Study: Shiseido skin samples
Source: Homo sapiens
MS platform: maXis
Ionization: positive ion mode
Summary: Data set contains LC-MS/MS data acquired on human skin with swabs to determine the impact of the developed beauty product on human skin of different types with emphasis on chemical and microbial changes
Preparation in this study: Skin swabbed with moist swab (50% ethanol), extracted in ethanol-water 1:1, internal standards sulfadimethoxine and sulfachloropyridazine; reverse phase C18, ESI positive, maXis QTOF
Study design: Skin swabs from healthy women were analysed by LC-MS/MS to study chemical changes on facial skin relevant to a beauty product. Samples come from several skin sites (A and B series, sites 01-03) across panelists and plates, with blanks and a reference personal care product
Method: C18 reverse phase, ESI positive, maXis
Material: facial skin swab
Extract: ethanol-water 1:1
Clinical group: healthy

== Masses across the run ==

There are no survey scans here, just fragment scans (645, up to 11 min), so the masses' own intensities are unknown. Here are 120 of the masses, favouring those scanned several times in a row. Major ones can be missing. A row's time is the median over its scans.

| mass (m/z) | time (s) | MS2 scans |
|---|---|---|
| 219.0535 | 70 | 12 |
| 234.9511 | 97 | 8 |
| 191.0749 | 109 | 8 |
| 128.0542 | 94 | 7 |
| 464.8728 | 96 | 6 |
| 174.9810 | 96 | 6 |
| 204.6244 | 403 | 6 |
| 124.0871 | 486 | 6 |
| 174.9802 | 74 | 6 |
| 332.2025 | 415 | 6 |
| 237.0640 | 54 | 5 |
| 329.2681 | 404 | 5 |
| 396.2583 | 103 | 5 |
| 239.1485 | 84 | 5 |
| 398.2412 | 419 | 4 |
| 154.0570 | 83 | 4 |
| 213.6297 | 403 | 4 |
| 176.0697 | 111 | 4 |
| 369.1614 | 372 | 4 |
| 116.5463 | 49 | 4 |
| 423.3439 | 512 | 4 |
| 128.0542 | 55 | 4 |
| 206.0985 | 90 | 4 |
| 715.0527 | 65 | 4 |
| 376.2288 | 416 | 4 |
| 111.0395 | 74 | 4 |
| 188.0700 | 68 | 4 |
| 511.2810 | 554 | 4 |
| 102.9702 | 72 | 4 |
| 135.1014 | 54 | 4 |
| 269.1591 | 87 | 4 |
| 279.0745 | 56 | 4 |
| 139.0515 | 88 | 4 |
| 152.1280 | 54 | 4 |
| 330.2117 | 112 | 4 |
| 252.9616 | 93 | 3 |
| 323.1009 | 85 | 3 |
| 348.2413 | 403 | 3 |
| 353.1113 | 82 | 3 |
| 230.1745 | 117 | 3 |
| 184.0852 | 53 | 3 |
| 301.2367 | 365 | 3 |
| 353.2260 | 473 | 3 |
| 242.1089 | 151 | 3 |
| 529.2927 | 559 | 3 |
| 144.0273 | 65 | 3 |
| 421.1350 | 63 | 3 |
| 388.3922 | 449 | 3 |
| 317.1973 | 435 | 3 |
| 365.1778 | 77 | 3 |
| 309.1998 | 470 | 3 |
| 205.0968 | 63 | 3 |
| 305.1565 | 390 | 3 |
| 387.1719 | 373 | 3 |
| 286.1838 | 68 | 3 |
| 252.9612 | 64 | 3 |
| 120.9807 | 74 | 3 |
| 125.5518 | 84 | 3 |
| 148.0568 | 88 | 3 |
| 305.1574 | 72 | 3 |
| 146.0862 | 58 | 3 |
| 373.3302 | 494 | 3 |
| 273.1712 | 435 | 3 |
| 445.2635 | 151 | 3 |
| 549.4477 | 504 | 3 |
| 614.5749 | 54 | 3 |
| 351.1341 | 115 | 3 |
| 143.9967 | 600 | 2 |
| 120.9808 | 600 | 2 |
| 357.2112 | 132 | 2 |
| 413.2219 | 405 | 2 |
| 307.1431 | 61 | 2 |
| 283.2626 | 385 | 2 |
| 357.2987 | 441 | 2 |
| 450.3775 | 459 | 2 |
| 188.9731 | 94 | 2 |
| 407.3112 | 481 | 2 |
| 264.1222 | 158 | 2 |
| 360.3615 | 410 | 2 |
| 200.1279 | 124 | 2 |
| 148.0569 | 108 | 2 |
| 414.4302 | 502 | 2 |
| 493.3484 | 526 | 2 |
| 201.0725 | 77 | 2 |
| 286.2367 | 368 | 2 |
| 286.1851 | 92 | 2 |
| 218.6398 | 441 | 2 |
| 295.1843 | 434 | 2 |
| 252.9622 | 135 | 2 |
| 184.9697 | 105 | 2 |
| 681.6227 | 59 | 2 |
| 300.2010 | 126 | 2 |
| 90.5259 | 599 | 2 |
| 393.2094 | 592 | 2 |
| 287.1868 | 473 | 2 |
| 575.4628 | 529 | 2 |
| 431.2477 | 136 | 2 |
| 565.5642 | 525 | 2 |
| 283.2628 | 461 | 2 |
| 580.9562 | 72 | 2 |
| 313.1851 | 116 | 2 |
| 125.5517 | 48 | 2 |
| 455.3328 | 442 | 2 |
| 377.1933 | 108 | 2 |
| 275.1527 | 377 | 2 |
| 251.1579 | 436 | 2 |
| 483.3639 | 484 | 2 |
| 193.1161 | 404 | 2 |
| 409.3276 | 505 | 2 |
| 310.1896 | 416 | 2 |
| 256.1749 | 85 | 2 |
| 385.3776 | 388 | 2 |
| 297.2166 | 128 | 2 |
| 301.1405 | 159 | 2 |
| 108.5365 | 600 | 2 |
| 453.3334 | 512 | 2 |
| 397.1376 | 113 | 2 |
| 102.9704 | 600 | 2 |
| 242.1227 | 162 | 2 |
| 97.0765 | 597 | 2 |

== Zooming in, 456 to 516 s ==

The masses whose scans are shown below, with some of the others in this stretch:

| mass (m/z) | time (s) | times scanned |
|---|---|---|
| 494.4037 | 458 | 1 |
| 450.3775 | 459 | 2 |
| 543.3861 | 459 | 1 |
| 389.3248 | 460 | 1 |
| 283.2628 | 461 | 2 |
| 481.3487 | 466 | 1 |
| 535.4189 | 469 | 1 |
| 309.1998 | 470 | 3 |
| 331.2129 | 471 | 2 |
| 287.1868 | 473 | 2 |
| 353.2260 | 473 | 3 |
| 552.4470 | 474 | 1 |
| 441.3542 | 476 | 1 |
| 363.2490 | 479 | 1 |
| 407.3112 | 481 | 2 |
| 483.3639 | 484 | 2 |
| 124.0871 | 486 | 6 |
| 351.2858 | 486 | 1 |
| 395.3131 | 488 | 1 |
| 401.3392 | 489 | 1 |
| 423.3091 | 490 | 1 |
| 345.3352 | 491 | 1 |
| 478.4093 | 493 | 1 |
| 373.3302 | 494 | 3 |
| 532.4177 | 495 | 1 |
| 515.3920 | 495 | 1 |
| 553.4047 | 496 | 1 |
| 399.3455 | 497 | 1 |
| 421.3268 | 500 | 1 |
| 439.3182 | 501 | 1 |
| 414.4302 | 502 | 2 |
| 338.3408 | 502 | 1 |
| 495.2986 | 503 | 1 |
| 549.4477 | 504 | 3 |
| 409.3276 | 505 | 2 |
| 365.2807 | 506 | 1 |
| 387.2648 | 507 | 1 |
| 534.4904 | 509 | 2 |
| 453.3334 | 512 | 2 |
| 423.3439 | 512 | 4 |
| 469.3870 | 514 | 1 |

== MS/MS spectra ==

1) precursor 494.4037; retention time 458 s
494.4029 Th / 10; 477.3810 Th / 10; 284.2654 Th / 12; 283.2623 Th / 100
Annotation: Composition C26H56NO7+; not identified further. Much of the strong signal is not assigned to this ion.

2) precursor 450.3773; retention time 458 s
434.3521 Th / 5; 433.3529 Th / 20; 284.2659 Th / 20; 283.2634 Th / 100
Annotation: Composition C24H52NO6+; not identified further. Much of the strong signal is not assigned to this ion.

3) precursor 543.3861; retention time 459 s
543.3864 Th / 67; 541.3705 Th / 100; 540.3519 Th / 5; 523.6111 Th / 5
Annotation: Composition C28H56NaO8+; not identified further. Another ion of the same compound would help confirm this.

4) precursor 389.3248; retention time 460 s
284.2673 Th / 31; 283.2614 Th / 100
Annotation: Tentatively 2-[2-(2-hydroxyethoxy)ethoxy]ethyl hexadecanoate, CCCCCCCCCCCCCCCC(=O)OCCOCCOCCO or a related isomer (C22H44O5, [M+H]+). A better scan would help confirm this. (p = 0.63).
Assigned peaks:
  m/z 283.2614 C18H35O2+

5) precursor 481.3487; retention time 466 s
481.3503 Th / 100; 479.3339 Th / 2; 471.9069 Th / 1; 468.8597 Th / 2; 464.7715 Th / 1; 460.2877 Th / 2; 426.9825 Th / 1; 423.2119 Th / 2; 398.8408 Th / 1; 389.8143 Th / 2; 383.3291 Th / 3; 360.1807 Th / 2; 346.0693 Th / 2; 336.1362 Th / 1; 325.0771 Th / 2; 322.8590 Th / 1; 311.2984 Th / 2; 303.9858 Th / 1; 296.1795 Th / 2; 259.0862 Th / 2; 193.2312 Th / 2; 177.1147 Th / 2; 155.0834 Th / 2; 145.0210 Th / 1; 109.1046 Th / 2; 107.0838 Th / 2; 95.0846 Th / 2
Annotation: Composition C26H50NaO6+; not identified further. Another ion of the same compound would help confirm this.

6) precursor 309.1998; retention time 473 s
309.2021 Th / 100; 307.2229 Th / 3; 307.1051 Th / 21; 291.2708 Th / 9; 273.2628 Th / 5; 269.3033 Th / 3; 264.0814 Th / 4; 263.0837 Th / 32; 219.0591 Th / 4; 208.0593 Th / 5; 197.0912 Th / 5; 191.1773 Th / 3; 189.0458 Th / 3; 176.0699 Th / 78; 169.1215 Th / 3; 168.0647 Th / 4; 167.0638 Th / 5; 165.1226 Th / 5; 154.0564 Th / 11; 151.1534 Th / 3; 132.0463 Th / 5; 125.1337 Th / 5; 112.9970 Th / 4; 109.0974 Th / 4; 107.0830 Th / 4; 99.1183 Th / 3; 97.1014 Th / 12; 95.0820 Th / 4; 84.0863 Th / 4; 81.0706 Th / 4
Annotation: Low-mass fragments fit 125.1337 C9H17+, 97.1014 C7H13+. No confident formula. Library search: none.

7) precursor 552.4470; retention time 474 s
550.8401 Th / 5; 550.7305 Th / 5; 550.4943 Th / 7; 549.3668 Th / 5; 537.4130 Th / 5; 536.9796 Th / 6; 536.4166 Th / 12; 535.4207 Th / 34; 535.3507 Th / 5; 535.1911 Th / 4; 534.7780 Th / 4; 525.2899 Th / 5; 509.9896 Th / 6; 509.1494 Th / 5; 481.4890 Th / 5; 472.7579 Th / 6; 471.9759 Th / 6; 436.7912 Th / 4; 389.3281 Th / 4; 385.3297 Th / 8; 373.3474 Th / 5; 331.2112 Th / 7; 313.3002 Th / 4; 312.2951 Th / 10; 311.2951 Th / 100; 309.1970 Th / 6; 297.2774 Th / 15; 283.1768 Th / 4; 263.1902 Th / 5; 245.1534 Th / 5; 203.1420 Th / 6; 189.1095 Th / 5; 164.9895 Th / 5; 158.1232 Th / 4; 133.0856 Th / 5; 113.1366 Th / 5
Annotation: Composition C29H62NO8+; not identified further. Another ion of the same compound would help confirm this.

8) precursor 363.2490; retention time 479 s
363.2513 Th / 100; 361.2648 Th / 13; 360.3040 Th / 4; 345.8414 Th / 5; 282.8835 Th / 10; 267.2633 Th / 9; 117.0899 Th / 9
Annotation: Best ion formula, uncertain: C22H35O4+. A better scan would help confirm this.

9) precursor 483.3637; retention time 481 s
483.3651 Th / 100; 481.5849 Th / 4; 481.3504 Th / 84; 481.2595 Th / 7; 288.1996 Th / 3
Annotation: Best ion formula, uncertain: C26H52NaO6+. Another ion of the same compound would help confirm this.

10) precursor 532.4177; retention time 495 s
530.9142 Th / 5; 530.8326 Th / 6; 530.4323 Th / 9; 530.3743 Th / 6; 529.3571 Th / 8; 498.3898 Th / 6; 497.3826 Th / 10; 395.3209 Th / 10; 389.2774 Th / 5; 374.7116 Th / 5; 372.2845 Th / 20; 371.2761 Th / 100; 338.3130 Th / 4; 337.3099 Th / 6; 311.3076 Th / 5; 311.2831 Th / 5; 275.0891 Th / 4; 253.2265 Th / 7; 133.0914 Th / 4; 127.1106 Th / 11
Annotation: Best ion formula, uncertain: C29H58NO7+. Another ion of the same compound would help confirm this. (p = 0.61).
Assigned peaks:
  m/z 497.3826 C29H53O6+
  m/z 371.2761 C21H39O5+
  m/z 337.3099 C22H41O2+
  m/z 127.1106 C8H15O+

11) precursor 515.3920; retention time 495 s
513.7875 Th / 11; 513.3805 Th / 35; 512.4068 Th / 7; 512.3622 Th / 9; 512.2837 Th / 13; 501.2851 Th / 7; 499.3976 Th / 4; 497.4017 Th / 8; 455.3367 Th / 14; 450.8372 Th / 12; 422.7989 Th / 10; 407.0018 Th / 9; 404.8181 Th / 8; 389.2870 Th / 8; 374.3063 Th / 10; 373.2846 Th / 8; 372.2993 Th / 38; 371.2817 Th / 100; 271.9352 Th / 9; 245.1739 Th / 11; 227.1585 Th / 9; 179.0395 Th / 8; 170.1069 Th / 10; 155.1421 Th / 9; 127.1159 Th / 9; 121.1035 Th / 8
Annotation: Best ion formula, uncertain: C29H55O7+. A better scan would help confirm this. (p = 0.76).
Assigned peaks:
  m/z 455.3367 C26H47O6+
  m/z 389.2870 C21H41O6+
  m/z 371.2817 C21H39O5+
  m/z 245.1739 C13H25O4+
  m/z 155.1421 C10H19O+

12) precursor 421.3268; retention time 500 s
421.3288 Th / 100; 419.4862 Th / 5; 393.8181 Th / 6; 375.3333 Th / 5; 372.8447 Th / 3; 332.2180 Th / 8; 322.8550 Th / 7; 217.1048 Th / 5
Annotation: Best ion formula, uncertain: C24H46NaO4+. Another ion of the same compound would help confirm this.

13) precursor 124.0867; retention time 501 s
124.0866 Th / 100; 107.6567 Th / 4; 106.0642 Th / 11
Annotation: Composition C6H10N3+; not identified further. A better scan would help confirm this.

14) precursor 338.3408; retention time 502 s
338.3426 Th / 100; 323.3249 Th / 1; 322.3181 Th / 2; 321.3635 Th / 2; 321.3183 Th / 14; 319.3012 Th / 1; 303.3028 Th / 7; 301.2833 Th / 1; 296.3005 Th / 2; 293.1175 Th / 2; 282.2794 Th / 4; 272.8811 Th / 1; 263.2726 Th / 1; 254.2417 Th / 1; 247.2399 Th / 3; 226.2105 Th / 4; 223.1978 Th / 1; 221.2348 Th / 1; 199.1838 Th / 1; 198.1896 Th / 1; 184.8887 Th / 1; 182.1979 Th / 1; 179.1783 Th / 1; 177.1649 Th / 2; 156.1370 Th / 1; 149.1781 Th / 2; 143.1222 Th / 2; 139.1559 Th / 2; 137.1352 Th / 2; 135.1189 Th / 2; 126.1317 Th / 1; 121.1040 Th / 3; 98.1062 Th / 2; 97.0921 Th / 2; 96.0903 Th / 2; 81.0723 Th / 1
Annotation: Tentatively the lipid FA 22:1 amide (C22H43NO, [M+H]+).

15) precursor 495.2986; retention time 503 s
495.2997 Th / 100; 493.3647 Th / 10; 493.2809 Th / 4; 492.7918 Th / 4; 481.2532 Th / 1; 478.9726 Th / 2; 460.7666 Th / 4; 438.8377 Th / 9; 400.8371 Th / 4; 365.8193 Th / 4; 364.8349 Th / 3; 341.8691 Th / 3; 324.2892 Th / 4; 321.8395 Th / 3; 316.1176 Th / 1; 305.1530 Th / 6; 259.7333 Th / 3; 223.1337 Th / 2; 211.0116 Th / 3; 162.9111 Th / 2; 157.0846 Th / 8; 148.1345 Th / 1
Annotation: Composition C29H45NaO3P+; not identified further. Another ion of the same compound would help confirm this.

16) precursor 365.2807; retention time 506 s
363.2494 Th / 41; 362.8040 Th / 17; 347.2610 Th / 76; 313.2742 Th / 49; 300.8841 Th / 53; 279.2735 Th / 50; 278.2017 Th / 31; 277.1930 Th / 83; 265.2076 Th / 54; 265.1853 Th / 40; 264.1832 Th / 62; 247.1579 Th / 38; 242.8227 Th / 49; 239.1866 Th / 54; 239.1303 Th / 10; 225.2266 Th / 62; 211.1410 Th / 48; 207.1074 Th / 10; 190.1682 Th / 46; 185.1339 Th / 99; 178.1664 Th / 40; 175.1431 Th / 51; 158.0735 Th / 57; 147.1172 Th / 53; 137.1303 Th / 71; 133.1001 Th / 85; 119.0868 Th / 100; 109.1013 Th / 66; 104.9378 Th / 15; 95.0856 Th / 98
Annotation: Formula candidates: C21H37N2O3+, score 0.19. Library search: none.

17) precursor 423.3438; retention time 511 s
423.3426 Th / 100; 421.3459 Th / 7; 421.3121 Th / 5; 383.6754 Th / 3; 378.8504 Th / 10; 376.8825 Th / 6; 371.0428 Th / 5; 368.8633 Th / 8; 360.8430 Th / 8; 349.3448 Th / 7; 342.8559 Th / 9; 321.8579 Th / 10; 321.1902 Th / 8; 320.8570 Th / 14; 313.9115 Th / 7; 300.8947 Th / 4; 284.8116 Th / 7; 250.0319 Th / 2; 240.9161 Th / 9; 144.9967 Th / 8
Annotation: Best ion formula, uncertain: C24H48NaO4+. Another ion of the same compound would help confirm this.

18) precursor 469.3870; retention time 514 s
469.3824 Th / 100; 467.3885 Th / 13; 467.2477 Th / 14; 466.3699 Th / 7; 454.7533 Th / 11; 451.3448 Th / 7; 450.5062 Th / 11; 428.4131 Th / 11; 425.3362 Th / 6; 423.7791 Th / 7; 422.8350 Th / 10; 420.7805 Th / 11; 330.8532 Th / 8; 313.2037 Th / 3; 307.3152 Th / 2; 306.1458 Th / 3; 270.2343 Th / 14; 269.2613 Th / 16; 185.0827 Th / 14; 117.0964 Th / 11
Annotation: Best ion formula, uncertain: C26H54NaO5+. Another ion of the same compound would help confirm this. Much of the strong signal is not assigned to this ion.

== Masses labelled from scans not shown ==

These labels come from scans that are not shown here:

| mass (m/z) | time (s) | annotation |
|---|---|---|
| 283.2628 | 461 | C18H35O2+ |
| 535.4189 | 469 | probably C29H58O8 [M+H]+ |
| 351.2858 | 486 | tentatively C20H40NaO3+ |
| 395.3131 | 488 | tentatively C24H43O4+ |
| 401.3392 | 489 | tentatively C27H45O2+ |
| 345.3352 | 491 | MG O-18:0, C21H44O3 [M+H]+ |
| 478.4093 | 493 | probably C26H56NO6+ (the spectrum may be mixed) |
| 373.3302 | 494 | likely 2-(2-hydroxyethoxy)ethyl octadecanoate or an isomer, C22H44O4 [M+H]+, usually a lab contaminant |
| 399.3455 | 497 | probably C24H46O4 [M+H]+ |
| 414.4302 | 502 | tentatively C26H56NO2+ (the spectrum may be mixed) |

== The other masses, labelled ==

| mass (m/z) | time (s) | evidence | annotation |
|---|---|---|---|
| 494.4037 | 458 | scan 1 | probably C26H56NO7+ (the spectrum may be mixed) |
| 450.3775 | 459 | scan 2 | probably C24H52NO6+ (the spectrum may be mixed) |
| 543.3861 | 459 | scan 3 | probably C28H56NaO8+ |
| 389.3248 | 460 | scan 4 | tentatively 2-[2-(2-hydroxyethoxy)ethoxy]ethyl hexadecanoate or an isomer, C22H44O5 [M+H]+, usually a lab contaminant |
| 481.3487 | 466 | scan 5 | probably C26H50NaO6+ |
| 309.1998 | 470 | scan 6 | no label |
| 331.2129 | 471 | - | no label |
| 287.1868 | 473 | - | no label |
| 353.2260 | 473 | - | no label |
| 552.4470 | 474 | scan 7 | probably C29H62NO8+ |
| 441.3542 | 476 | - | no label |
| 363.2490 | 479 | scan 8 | tentatively C22H35O4+ |
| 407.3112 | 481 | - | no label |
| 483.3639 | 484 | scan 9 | tentatively C26H52NaO6+ |
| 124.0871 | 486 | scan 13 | probably C6H10N3+ |
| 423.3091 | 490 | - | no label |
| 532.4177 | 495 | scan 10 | tentatively C29H58NO7+ |
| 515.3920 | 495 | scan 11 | tentatively C29H55O7+ |
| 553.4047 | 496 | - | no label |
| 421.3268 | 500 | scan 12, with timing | probably [M+Na]+ of the molecule that gives 399.3455 (C24H46O4) |
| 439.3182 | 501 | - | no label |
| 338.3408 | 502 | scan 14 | tentatively FA 22:1 amide, C22H43NO [M+H]+, usually a lab contaminant |
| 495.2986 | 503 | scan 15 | probably C29H45NaO3P+ |
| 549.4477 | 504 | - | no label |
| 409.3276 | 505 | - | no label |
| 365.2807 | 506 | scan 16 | no label |
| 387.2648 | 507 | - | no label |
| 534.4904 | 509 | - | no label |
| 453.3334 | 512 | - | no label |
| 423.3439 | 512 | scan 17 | tentatively C24H48NaO4+ |
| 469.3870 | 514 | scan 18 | tentatively C26H54NaO5+ (the spectrum may be mixed) |

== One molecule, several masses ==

- At 497 s, 2 masses probably come from one molecule, C24H46O4: 399.3455 [M+H]+ and 421.3268 [M+Na]+.